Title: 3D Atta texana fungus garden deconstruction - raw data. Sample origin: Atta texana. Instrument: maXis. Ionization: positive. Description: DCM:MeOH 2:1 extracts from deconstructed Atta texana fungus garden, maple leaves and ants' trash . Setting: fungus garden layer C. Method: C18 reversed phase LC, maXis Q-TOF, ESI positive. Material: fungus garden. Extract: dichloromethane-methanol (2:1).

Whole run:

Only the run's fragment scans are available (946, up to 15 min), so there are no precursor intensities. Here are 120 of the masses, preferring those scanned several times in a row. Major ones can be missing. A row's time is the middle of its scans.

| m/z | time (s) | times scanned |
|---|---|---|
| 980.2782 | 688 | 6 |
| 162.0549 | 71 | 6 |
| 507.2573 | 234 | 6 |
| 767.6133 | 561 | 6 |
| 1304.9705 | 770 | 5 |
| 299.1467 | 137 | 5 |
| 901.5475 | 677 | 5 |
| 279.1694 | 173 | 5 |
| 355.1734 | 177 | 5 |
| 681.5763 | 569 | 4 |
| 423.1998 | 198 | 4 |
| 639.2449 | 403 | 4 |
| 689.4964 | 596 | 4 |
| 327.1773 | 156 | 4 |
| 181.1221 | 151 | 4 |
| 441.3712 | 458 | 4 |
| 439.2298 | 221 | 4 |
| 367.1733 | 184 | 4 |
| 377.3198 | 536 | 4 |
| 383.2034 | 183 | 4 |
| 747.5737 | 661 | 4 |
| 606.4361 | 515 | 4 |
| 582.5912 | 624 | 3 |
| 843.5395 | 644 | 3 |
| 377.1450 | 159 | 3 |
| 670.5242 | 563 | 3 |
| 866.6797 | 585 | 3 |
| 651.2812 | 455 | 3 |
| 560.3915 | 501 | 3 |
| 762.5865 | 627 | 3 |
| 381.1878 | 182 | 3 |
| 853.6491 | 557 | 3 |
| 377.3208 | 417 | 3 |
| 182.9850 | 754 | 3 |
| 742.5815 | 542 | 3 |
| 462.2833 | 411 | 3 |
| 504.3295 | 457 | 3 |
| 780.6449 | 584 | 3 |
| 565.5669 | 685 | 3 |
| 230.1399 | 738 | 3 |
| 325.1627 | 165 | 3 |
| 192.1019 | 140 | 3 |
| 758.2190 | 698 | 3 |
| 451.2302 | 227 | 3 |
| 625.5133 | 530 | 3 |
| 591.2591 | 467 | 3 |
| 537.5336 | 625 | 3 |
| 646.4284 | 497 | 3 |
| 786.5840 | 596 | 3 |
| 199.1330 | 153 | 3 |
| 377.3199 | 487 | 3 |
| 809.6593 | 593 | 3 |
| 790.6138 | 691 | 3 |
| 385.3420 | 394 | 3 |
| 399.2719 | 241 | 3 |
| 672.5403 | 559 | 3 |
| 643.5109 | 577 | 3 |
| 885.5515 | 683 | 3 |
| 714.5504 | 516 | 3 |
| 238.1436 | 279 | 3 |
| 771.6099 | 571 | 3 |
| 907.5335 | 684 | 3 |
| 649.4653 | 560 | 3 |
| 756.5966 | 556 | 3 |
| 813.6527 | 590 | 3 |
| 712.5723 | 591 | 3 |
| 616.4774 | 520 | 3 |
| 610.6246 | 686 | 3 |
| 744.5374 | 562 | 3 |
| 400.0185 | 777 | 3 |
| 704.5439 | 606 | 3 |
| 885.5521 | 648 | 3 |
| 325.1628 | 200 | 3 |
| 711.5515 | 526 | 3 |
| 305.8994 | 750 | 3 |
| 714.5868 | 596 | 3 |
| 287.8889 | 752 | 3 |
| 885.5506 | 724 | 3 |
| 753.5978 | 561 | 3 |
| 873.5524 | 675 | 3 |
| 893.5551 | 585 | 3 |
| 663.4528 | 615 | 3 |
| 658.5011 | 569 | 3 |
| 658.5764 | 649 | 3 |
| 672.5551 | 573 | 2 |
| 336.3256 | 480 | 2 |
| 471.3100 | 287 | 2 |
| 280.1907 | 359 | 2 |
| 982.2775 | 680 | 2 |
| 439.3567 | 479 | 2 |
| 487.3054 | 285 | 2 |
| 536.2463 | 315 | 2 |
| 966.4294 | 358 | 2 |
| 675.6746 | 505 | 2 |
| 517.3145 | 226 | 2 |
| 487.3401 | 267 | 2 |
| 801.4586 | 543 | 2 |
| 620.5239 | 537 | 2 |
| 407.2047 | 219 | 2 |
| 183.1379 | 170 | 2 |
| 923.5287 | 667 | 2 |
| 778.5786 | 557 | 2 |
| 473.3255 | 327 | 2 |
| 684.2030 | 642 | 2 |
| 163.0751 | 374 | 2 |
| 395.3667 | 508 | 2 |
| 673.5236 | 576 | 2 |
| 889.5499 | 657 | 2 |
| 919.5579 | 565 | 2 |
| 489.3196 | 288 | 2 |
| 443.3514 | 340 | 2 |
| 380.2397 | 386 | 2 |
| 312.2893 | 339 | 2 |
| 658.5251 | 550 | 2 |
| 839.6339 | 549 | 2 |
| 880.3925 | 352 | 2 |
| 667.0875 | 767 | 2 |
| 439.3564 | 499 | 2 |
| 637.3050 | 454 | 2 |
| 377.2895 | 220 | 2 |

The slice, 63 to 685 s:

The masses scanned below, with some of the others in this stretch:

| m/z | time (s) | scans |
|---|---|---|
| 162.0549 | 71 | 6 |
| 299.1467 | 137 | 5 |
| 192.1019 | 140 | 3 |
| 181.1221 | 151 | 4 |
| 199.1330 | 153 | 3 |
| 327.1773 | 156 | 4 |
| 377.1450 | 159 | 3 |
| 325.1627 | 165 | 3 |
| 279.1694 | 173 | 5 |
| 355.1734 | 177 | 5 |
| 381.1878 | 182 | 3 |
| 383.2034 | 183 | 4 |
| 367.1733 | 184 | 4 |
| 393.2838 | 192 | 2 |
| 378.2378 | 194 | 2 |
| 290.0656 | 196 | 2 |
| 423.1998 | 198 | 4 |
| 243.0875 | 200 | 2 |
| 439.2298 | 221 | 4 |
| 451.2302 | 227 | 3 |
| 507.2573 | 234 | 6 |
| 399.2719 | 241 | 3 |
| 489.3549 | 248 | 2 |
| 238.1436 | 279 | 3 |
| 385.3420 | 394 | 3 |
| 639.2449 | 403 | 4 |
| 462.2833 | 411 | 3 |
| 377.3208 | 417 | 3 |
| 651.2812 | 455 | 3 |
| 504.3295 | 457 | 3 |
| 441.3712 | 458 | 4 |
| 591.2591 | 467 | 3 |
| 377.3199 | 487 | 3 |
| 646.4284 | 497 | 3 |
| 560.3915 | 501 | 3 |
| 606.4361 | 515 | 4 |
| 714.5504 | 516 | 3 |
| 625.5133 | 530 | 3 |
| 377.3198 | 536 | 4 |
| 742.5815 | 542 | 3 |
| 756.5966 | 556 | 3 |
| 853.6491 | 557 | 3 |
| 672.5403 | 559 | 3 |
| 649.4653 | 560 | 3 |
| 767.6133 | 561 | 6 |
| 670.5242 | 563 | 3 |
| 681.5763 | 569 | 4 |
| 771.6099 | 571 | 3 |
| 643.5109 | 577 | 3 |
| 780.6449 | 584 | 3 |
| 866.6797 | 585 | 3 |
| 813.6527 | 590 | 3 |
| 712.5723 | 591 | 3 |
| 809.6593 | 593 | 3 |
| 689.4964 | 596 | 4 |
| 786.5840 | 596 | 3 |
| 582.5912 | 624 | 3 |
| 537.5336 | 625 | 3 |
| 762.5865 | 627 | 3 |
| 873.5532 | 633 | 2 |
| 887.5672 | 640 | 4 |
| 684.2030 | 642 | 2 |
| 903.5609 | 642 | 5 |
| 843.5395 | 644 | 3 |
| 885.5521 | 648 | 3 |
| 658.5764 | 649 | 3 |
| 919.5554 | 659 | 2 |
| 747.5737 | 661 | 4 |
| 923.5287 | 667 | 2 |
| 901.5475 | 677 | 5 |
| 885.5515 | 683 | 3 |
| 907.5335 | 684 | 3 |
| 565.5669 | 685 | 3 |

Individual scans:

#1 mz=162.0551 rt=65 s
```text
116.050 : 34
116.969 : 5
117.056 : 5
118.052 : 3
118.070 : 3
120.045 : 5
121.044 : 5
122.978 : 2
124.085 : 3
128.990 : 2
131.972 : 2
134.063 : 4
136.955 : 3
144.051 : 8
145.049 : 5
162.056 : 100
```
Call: Ion C9H8NO2+, likely [M+H]+ of C9H7NO2; structure open.
Peak formulas, by exact mass: 162.056 = C9H8NO2+ (precursor) | 120.045 = C7H6NO+ (loss of C2H2O) | 116.050 = C8H6N+ (loss of CH2O2)
Chance of each structure for C9H7NO2 [M+H]+: 19% 2,8-Quinolinediol, O=c1ccc2cccc(O)c2[nH]1 | 4% 1,5-isoquinolinediol, O=c1[nH]ccc2c(O)cccc12 | 4% 8-hydroxyquinoline N-oxide, [O-][n+]1cccc2cccc(O)c21 | 73% other

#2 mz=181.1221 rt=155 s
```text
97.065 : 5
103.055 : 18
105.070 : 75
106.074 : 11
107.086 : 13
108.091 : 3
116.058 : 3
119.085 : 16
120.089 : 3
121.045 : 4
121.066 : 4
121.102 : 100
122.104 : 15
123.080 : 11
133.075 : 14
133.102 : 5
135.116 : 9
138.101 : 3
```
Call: Composition C11H17O2+; not identified further.
Peak formulas, by exact mass: 135.116 = C10H15+ (loss of CH2O2) | 133.102 = C10H13+ (loss of CH4O2) | 123.080 = C8H11O+ (loss of C3H6O) | 121.102 = C9H13+ (loss of C2H4O2) | 119.085 = C9H11+ (loss of C2H6O2) | 107.086 = C8H11+ (loss of C3H6O2) | 105.070 = C8H9+ (loss of C3H8O2) | 103.055 = C8H7+ | 97.065 = C6H9O+ (loss of C5H8O)

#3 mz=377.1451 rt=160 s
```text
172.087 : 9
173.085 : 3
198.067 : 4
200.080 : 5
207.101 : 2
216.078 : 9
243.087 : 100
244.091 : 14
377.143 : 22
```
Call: Riboflavin, Cc1cc2nc3c(=O)[nH]c(=O)nc-3n(CC(O)C(O)C(O)CO)c2cc1C; C17H20N4O6, [M+H]+. No standard was run. Likely class: Pteridines and derivatives.
Peak formulas, by exact mass: 377.143 = C17H21N4O6+ (precursor) | 172.087 = C10H10N3+
Chance of each structure for C17H20N4O6 [M+H]+: 92% Riboflavin, Cc1cc2nc3c(=O)[nH]c(=O)nc-3n(CC(O)C(O)C(O)CO)c2cc1C | 8% other

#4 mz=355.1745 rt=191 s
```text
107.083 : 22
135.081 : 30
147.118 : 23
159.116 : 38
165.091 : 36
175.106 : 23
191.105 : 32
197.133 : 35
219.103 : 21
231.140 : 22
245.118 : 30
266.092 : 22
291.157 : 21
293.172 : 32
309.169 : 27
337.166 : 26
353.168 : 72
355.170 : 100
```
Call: Precursor loses CH2O2 to 309.169. By mass alone: 159.116 C12H15+, 135.081 C9H11O+. No formula scored well. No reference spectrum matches.

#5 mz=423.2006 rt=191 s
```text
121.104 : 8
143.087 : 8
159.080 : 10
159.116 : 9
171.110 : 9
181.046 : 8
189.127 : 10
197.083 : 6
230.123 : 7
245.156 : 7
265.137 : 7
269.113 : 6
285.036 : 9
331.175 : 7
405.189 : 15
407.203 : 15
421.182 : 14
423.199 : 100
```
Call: Best ion formula, uncertain: C20H32NaO8+. A better scan would help confirm this.

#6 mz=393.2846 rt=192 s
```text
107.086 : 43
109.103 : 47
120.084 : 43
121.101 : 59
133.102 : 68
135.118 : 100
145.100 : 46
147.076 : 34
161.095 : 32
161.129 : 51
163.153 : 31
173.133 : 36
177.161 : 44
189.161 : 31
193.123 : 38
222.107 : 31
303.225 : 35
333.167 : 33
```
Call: Best ion formula, uncertain: C21H37N4O3+. The call may need more than this one scan.

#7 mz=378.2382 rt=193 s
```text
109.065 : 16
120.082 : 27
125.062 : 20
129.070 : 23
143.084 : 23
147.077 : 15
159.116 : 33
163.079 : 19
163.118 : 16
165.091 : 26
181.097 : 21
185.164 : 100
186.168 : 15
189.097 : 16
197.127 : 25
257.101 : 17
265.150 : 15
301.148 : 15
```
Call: Ion C20H32N3O4+, likely [M+H]+ of C20H31N3O4; structure open.
Peak formulas, by exact mass: 185.164 = C10H21N2O+ | 181.097 = C9H13N2O2+ | 165.091 = C10H13O2+ | 159.116 = C12H15+ | 147.077 = C5H11N2O3+ | 129.070 = C10H9+ | 109.065 = C7H9O+
Chance of each structure for C20H31N3O4 [M+H]+: 10% Ile-Val-Phe, CCC(C)C(N)C(=O)NC(C(=O)NC(Cc1ccccc1)C(=O)O)C(C)C | 8% Val-Ile-Phe, CCC(C)C(NC(=O)C(N)C(C)C)C(=O)NC(Cc1ccccc1)C(=O)O | 4% Leu-Val-Phe, CC(C)CC(N)C(=O)NC(C(=O)NC(Cc1ccccc1)C(=O)O)C(C)C | 4% Val-Leu-Phe, CC(C)CC(NC(=O)C(N)C(C)C)C(=O)NC(Cc1ccccc1)C(=O)O | 74% other

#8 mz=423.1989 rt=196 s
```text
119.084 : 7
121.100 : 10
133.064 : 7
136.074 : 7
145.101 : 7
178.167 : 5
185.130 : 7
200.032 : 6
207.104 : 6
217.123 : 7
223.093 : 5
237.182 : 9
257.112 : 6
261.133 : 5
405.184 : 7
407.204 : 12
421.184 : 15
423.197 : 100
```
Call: Best ion formula, uncertain: C20H32NaO8+.

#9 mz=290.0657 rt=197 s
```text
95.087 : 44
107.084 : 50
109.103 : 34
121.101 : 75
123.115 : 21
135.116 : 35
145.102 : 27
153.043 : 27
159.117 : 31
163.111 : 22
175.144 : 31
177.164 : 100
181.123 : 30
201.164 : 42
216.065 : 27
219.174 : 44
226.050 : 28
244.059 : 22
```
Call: Composition C14H12NO6+; not identified further. A better scan would help confirm this. Much of the strong signal is not assigned to this ion.

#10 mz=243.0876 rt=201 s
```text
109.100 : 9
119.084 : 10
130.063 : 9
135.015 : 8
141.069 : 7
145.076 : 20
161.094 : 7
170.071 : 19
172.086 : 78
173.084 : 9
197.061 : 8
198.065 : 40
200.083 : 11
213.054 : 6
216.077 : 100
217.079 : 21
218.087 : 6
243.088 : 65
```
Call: Formula C12H10N4O2, ion [M+H]+. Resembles lumichrome (Cc1cc2nc3nc(O)nc(O)c3nc2cc1C) but not peak for peak; possibly an isomer. Compound class: Organoheterocyclic compounds / Pteridines and derivatives.
Peak formulas, by exact mass: 243.088 = C12H11N4O2+ (precursor) | 216.077 = C11H10N3O2+ (loss of HCN) | 200.083 = C11H10N3O+ (loss of HNCO) | 198.065 = C11H8N3O+ (loss of CH3NO) | 172.086 = C10H10N3+ (loss of C2HNO2) | 170.071 = C10H8N3+ (loss of C2H3NO2) | 145.076 = C9H9N2+ (loss of C3H2N2O2)

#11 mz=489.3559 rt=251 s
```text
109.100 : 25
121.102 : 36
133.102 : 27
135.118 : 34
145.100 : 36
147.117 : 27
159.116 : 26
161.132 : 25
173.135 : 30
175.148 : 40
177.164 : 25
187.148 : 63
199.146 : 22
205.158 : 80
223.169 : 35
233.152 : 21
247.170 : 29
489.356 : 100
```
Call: Composition C30H49O5+; not identified further. Likely class: Prenol lipids.
Peak formulas, by exact mass: 489.356 = C30H49O5+ (precursor) | 247.170 = C16H23O2+ | 223.169 = C14H23O2+ | 205.158 = C14H21O+ | 187.148 = C14H19+ | 177.164 = C13H21+ | 175.148 = C13H19+ | 161.132 = C12H17+ | 159.116 = C12H15+ | 147.117 = C11H15+ | 133.102 = C10H13+ | 121.102 = C9H13+ | 109.100 = C8H13+

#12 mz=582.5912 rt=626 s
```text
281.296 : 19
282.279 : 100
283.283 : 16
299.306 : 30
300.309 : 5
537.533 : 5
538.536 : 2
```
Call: [M+NH4]+ of C36H72N2O2; probably N-[2-(hexadecanoylamino)ethyl]octadecanamide, CCCCCCCCCCCCCCCCCC(=O)NCCNC(=O)CCCCCCCCCCCCCCC or a near isomer.
Peak formulas, by exact mass: 537.533 = C34H69N2O2+ (loss of C2H7N) | 299.306 = C18H39N2O+ | 282.279 = C18H36NO+ | 281.296 = C18H37N2+

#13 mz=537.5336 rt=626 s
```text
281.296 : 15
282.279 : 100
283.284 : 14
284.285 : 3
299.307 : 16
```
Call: [M+H]+ of C34H68N2O2; a weak lead is N-[2-(hexadecanoylamino)ethyl]hexadecanamide, CCCCCCCCCCCCCCCC(=O)NCCNC(=O)CCCCCCCCCCCCCCC or something close to it. Likely class: Fatty Acyls.
Peak formulas, by exact mass: 299.307 = C18H39N2O+ | 282.279 = C18H36NO+ | 281.296 = C18H37N2+

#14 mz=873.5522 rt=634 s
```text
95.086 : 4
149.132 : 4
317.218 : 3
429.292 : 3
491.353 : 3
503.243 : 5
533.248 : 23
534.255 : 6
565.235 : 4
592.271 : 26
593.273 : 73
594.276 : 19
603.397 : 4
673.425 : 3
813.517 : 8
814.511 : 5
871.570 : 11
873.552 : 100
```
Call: Likely siloxane background ion. A better scan would help confirm this.

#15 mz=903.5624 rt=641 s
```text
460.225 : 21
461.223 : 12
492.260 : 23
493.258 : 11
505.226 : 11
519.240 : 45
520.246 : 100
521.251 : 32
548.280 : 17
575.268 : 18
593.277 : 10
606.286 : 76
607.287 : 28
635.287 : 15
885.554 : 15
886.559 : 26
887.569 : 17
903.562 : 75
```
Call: Ion C55H75N4O7+, likely [M+H]+ of C55H74N4O7; structure open. A better scan would help confirm this.
Peak formulas, by exact mass: 903.562 = C55H75N4O7+ (precursor) | 886.559 = C55H74N4O6+• | 885.554 = C55H73N4O6+ (loss of H2O) | 635.287 = C37H39N4O6+ | 606.286 = C38H40NO6+ | 593.277 = C35H37N4O5+ | 575.268 = C37H37NO5+• | 548.280 = C36H38NO4+ | 519.240 = C32H31N4O3+ | 505.226 = C33H31NO4+• | 461.223 = C31H29N2O2+

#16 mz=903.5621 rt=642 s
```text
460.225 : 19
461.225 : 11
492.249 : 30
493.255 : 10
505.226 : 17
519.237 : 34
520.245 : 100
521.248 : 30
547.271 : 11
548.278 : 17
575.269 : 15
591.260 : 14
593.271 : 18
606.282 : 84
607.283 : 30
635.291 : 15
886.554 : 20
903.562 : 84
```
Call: Ion C55H75N4O7+, likely [M+H]+ of C55H74N4O7; structure open. A better scan would help confirm this.
Peak formulas, by exact mass: 903.562 = C55H75N4O7+ (precursor) | 606.282 = C38H40NO6+ | 591.260 = C35H35N4O5+ | 548.278 = C36H38NO4+ | 505.226 = C33H31NO4+• | 492.249 = C28H34N3O5+ | 461.225 = C36H29+ | 460.225 = C32H30NO2+

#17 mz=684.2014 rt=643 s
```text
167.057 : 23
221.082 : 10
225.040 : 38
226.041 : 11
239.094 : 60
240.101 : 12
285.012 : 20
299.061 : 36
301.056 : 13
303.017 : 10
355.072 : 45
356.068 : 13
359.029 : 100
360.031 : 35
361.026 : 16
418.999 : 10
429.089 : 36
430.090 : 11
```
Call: Likely siloxane background ion.

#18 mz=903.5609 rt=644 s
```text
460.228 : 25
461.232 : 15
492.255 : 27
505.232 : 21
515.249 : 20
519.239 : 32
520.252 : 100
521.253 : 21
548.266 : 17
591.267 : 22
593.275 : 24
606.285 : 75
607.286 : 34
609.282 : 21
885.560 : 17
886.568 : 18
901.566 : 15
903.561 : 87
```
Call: Ion C55H75N4O7+, likely [M+H]+ of C55H74N4O7; structure open. A better scan would help confirm this.
Peak formulas, by exact mass: 903.561 = C55H75N4O7+ (precursor) | 609.282 = C38H41O7+ | 606.285 = C38H40NO6+ | 593.275 = C35H37N4O5+ | 515.249 = C26H35N4O7+ | 505.232 = C29H33N2O6+ | 460.228 = C32H30NO2+

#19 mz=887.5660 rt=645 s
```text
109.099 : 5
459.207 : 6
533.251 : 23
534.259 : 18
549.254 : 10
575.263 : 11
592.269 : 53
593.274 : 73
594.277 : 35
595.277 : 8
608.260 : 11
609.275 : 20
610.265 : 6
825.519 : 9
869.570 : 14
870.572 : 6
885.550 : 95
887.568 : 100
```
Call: Ion C55H75N4O6+, likely [M+H]+ of C55H74N4O6; structure open. Likely class: Tetrapyrroles and derivatives. A better scan would help confirm this.
Peak formulas, by exact mass: 887.568 = C55H75N4O6+ (precursor) | 825.519 = C54H69N2O5+ (loss of CH6N2O) | 608.260 = C35H36N4O6+• | 593.274 = C35H37N4O5+ | 592.269 = C37H38NO6+ | 575.263 = C35H35N4O4+ | 534.259 = C30H36N3O6+ | 533.251 = C30H35N3O6+• | 459.207 = C31H27N2O2+

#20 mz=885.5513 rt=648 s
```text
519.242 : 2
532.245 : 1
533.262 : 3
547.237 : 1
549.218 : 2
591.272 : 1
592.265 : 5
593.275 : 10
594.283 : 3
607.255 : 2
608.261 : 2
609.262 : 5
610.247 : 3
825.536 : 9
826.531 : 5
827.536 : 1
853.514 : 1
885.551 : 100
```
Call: Best ion formula, uncertain: C55H73N4O6+. A better scan would help confirm this.
Peak formulas, by exact mass: 885.551 = C55H73N4O6+ (precursor) | 826.531 = C54H70N2O5+• | 608.261 = C35H36N4O6+• | 607.255 = C35H35N4O6+ | 594.283 = C37H40NO6+ | 593.275 = C35H37N4O5+ | 592.265 = C35H36N4O5+• | 591.272 = C38H39O6+ | 547.237 = C35H33NO5+• | 533.262 = C31H37N2O6+ | 519.242 = C34H33NO4+•
Chance of each structure for C55H72N4O6 [M+H]+: 8% C=CC1=C(C)C2=NC1=CC1=NC(=C(CC)C1=CO)C=C1N=C3C(=C1C)C(=O)C(C(=O)OC)C3=C1NC(=C2)C(C)C1CCC(=O)OCC=C(C)CCCC(C)CCCC(C)CCCC(C)C | 7% C=CC1=C(C)C2=NC1=CC1=NC(=C(CC)C1=CO)C=c1[nH]c3c(c1C)C(=O)C(C(=O)OC)C=3C1=NC(=C2)C(C)C1CCC(=O)OCC=C(C)CCCC(C)CCCC(C)CCCC(C)C | 6% CCC1c2cc3[nH]c4c(c3C)C(=O)C(C(=O)OC)=c4c3nc(cc4[nH]c(cc(n2)C1C)c(=C(C)O)c4C)C(C)C3CCC(=O)OCC=C(C)CCCC(C)CCC=C(C)CCC=C(C)C | 6% CCC1c2cc3[nH]c4c(c5nc(cc6[nH]c(cc(n2)C1C)c(C(C)=O)c6C)C(C)C5CCC(=O)OCC=C(C)CCCC(C)CCC=C(C)CCC=C(C)C)C(C(=O)OC)=C(O)c4c3C | 73% other

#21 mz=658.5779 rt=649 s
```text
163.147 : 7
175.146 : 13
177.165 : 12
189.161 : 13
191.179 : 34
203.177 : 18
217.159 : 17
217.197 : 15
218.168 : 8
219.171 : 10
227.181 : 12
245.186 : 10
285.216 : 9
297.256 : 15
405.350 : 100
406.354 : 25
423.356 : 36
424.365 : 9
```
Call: Ion C42H76NO4+, likely [M+NH4]+ of C42H72O4; structure open. Much of the strong signal is not assigned to this ion.

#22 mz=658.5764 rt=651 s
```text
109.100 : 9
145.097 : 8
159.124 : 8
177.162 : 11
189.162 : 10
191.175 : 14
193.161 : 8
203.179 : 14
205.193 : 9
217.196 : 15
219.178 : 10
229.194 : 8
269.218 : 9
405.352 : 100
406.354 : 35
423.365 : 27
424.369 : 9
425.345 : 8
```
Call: Ion C42H76NO4+, likely [M+NH4]+ of C42H72O4; structure open. Much of the strong signal is not assigned to this ion.

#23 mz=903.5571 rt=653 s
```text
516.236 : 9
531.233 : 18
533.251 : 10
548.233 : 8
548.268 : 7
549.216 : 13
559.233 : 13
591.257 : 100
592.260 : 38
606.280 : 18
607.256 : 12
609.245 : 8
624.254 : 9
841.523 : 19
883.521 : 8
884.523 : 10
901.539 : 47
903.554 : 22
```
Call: Ion C55H75N4O7+, likely [M+H]+ of C55H74N4O7; structure open. A better scan would help confirm this.
Peak formulas, by exact mass: 903.554 = C55H75N4O7+ (precursor) | 841.523 = C53H69N4O5+ (loss of C2H6O2) | 607.256 = C35H35N4O6+ | 606.280 = C36H38N4O5+• | 591.257 = C35H35N4O5+ | 559.233 = C34H31N4O4+ | 549.216 = C32H29N4O5+ | 533.251 = C32H37O7+ | 516.236 = C31H34NO6+

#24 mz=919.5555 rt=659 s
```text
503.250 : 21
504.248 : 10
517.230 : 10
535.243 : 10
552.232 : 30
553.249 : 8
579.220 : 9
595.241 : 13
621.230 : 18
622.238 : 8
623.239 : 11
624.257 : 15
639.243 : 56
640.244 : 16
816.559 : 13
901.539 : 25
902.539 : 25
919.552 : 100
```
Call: Ion C55H75N4O8+, likely [M+H]+ of C55H74N4O8; structure open. A better scan would help confirm this.
Peak formulas, by exact mass: 919.552 = C55H75N4O8+ (precursor) | 816.559 = C54H74NO5+ | 639.243 = C35H35N4O8+ | 624.257 = C37H38NO8+ | 623.239 = C36H35N2O8+ | 595.241 = C35H35N2O7+ | 552.232 = C29H34N3O8+ | 535.243 = C30H35N2O7+ | 504.248 = C29H34N3O5+
Chance of each structure for C55H74N4O8 [M+H]+: 22% C=CC1=C(C)C2=NC1=CC1=NC(=C(CC)C1=CO)C=C1N=C(C(C(=O)O)=C1C)C(C(O)(O)C(C)=O)=C1NC(=C2)C(C)C1CCC(=O)OCC=C(C)CCCC(C)CCCC(C)CCCC(C)C | 3% CCc1c(C=O)c2cc3[nH]c(cc4nc(c5c6nc(cc1[nH]2)C(C)=C6C(=O)C5C(=O)OC)C(CCC(=O)OCC=C(C)CCCC(C)CCCC(C)CCCC(C)C)C4C)c(C)c3C(O)CO (in silico) | 75% other

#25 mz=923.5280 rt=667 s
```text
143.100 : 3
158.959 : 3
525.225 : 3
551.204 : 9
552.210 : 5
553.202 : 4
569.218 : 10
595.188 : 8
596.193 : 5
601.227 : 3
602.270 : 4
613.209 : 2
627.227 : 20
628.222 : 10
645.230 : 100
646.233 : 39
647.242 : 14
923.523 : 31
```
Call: Ion C55H72N4NaO7+, likely [M+Na]+ of C55H72N4O7; structure open. This ion alone may not settle the call.
Peak formulas, by exact mass: 923.523 = C55H72N4NaO7+ (precursor) | 645.230 = C35H34N4NaO7+

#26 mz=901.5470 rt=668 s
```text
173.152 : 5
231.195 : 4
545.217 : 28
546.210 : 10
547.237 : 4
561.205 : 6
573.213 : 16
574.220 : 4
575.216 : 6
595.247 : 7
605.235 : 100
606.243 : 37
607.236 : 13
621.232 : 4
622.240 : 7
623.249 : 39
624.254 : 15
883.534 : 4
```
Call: Ion C55H73N4O7+, likely [M+H]+ of C55H72N4O7; structure open.

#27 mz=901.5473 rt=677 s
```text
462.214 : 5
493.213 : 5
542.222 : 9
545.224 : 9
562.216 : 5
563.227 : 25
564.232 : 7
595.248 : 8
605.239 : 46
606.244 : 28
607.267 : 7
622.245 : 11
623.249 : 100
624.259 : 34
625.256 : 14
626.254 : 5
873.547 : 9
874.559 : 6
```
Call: [M+H]+ of C55H72N4O7; a weak lead is C=CC1=C(C)C2=NC1=CC1=NC(=C(CC)C1=CO)C=c1[nH]c3c(c1C)C(=O)C(O)(C(=O)OC)C=3C1=NC(=C2)C(C)C1CCC(=O)OCC=C(C)CCCC(C)CCCC(C)CCCC(C)C or something close to it.
Peak formulas, by exact mass: 873.547 = C54H73N4O6+ (loss of CO) | 624.259 = C35H36N4O7+• | 623.249 = C35H35N4O7+ | 607.267 = C38H39O7+ | 606.244 = C35H34N4O6+• | 605.239 = C35H33N4O6+ | 563.227 = C33H31N4O5+ | 493.213 = C31H29N2O4+

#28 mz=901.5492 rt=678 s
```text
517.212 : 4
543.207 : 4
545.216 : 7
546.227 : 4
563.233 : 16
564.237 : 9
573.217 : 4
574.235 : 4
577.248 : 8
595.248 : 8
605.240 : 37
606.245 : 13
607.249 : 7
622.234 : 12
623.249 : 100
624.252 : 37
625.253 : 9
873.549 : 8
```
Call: [M+H]+ of C55H72N4O7; a weak lead is C=CC1=C(C)C2=NC1=CC1=NC(=C(CC)C1=CO)C=c1[nH]c3c(c1C)C(=O)C(O)(C(=O)OC)C=3C1=NC(=C2)C(C)C1CCC(=O)OCC=C(C)CCCC(C)CCCC(C)CCCC(C)C or something close to it.
Peak formulas, by exact mass: 873.549 = C54H73N4O6+ (loss of CO) | 623.249 = C35H35N4O7+ | 605.240 = C35H33N4O6+ | 564.237 = C35H34NO6+ | 546.227 = C35H32NO5+

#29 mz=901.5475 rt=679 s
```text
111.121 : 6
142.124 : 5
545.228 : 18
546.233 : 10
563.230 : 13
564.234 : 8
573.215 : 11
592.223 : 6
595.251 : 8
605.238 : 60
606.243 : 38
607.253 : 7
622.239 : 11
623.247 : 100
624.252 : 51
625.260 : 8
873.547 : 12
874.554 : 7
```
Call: [M+H]+ of C55H72N4O7; a weak lead is C=CC1=C(C)C2=NC1=CC1=NC(=C(CC)C1=CO)C=c1[nH]c3c(c1C)C(=O)C(O)(C(=O)OC)C=3C1=NC(=C2)C(C)C1CCC(=O)OCC=C(C)CCCC(C)CCCC(C)CCCC(C)C or something close to it.
Peak formulas, by exact mass: 623.247 = C35H35N4O7+ | 622.239 = C35H34N4O7+• | 607.253 = C35H35N4O6+ | 605.238 = C35H33N4O6+ | 573.215 = C34H29N4O5+ | 563.230 = C33H31N4O5+ | 545.228 = C31H33N2O7+

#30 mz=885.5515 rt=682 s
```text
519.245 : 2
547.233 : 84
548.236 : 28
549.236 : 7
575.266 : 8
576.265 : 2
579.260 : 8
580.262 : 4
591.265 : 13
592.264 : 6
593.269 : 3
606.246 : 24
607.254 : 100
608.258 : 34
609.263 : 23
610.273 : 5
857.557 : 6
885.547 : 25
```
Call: Ion C55H73N4O6+, likely [M+H]+ of C55H72N4O6; structure open. Likely class: Tetrapyrroles and derivatives.
Peak formulas, by exact mass: 885.547 = C55H73N4O6+ (precursor) | 857.557 = C54H73N4O5+ (loss of CO) | 607.254 = C35H35N4O6+ | 606.246 = C35H34N4O6+• | 579.260 = C34H35N4O5+ | 575.266 = C35H35N4O4+ | 547.233 = C33H31N4O4+

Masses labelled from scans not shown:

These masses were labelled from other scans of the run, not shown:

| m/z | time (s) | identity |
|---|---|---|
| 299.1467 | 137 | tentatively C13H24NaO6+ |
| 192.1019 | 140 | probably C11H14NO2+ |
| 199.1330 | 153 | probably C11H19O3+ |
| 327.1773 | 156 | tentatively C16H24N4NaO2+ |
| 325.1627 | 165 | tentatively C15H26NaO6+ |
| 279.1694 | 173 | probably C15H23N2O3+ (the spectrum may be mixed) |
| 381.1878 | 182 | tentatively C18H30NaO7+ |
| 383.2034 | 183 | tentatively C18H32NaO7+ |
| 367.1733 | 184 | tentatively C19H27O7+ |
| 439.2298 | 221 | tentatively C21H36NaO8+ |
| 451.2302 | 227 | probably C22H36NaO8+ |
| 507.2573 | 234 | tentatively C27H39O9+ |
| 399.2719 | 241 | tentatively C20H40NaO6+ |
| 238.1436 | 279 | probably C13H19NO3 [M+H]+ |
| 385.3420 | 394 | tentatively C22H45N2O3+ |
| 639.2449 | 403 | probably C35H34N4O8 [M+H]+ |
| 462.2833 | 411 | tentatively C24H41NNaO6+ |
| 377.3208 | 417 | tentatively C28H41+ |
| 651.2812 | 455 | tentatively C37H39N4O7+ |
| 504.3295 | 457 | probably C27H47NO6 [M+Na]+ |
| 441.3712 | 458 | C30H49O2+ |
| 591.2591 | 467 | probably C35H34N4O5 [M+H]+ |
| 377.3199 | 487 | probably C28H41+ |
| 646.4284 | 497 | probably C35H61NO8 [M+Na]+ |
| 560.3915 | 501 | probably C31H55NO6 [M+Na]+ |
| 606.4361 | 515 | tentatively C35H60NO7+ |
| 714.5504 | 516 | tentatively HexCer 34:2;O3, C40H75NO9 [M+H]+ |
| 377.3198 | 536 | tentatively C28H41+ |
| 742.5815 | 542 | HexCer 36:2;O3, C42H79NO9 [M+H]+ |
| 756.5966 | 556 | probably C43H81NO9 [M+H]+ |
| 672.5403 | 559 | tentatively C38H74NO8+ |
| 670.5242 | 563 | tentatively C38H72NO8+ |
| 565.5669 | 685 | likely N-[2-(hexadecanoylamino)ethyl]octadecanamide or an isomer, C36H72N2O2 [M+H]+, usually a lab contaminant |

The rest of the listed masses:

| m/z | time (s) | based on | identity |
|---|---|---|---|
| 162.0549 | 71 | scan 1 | probably C9H7NO2 [M+H]+ |
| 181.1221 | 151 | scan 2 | C11H17O2+ |
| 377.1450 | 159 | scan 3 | Riboflavin, C17H20N4O6 [M+H]+ |
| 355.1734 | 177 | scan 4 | unlabelled |
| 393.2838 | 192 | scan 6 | tentatively C21H37N4O3+ |
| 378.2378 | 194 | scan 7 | probably C20H31N3O4 [M+H]+ |
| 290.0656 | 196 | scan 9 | probably C14H12NO6+ (the spectrum may be mixed) |
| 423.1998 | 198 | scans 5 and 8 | tentatively C20H32NaO8+ |
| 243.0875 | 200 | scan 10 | tentatively lumichrome or an isomer, C12H10N4O2 [M+H]+ |
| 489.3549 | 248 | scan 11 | C30H49O5+ |
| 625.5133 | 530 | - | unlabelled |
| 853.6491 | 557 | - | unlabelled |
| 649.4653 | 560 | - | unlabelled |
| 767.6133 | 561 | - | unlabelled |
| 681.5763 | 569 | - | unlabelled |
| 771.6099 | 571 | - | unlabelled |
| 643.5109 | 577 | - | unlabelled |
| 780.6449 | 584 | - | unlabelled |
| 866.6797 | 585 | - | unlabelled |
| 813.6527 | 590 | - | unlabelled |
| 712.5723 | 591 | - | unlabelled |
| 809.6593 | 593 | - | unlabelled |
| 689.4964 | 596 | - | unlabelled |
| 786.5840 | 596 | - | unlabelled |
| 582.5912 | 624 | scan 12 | likely N-[2-(hexadecanoylamino)ethyl]octadecanamide or an isomer, C36H72N2O2 [M+NH4]+, usually a lab contaminant |
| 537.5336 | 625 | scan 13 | tentatively N-[2-(hexadecanoylamino)ethyl]hexadecanamide or an isomer, C34H68N2O2 [M+H]+, usually a lab contaminant |
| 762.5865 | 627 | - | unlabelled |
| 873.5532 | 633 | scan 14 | probably a siloxane background ion |
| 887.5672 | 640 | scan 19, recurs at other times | probably C55H74N4O6 [M+H]+ (perhaps background, or a peak's tail) |
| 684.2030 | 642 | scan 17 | probably a siloxane background ion |
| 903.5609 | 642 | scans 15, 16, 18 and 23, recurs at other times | probably C55H74N4O7 [M+H]+ (perhaps background, or a peak's tail) |
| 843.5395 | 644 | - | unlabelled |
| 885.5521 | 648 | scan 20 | tentatively C55H73N4O6+ |
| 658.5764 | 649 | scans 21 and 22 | probably C42H72O4 [M+NH4]+ (the spectrum may be mixed) |
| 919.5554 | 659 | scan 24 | probably C55H74N4O8 [M+H]+ |
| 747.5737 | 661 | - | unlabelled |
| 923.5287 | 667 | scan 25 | probably C55H72N4O7 [M+Na]+ |
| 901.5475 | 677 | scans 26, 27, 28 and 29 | tentatively C=CC1=C(C)C2=NC1=CC1=NC(=C(CC)C1=CO)C=c1[nH]c3c(c1C)C(=O)C(O)(C(=O)OC)C=3C1=NC(=C2)C(C)C1CCC(=O)OCC=C(C)CCCC(C)CCCC(C)CCCC(C)C or an isomer, C55H72N4O7 [M+H]+ |
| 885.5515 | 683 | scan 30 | probably C55H72N4O6 [M+H]+ |
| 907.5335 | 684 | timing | probably [M+Na]+ of the molecule that gives 885.5515 (C55H72N4O6) |

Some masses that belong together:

- At 683 s, 2 masses probably come from one molecule, C55H72N4O6: 885.5515 [M+H]+ and 907.5335 [M+Na]+.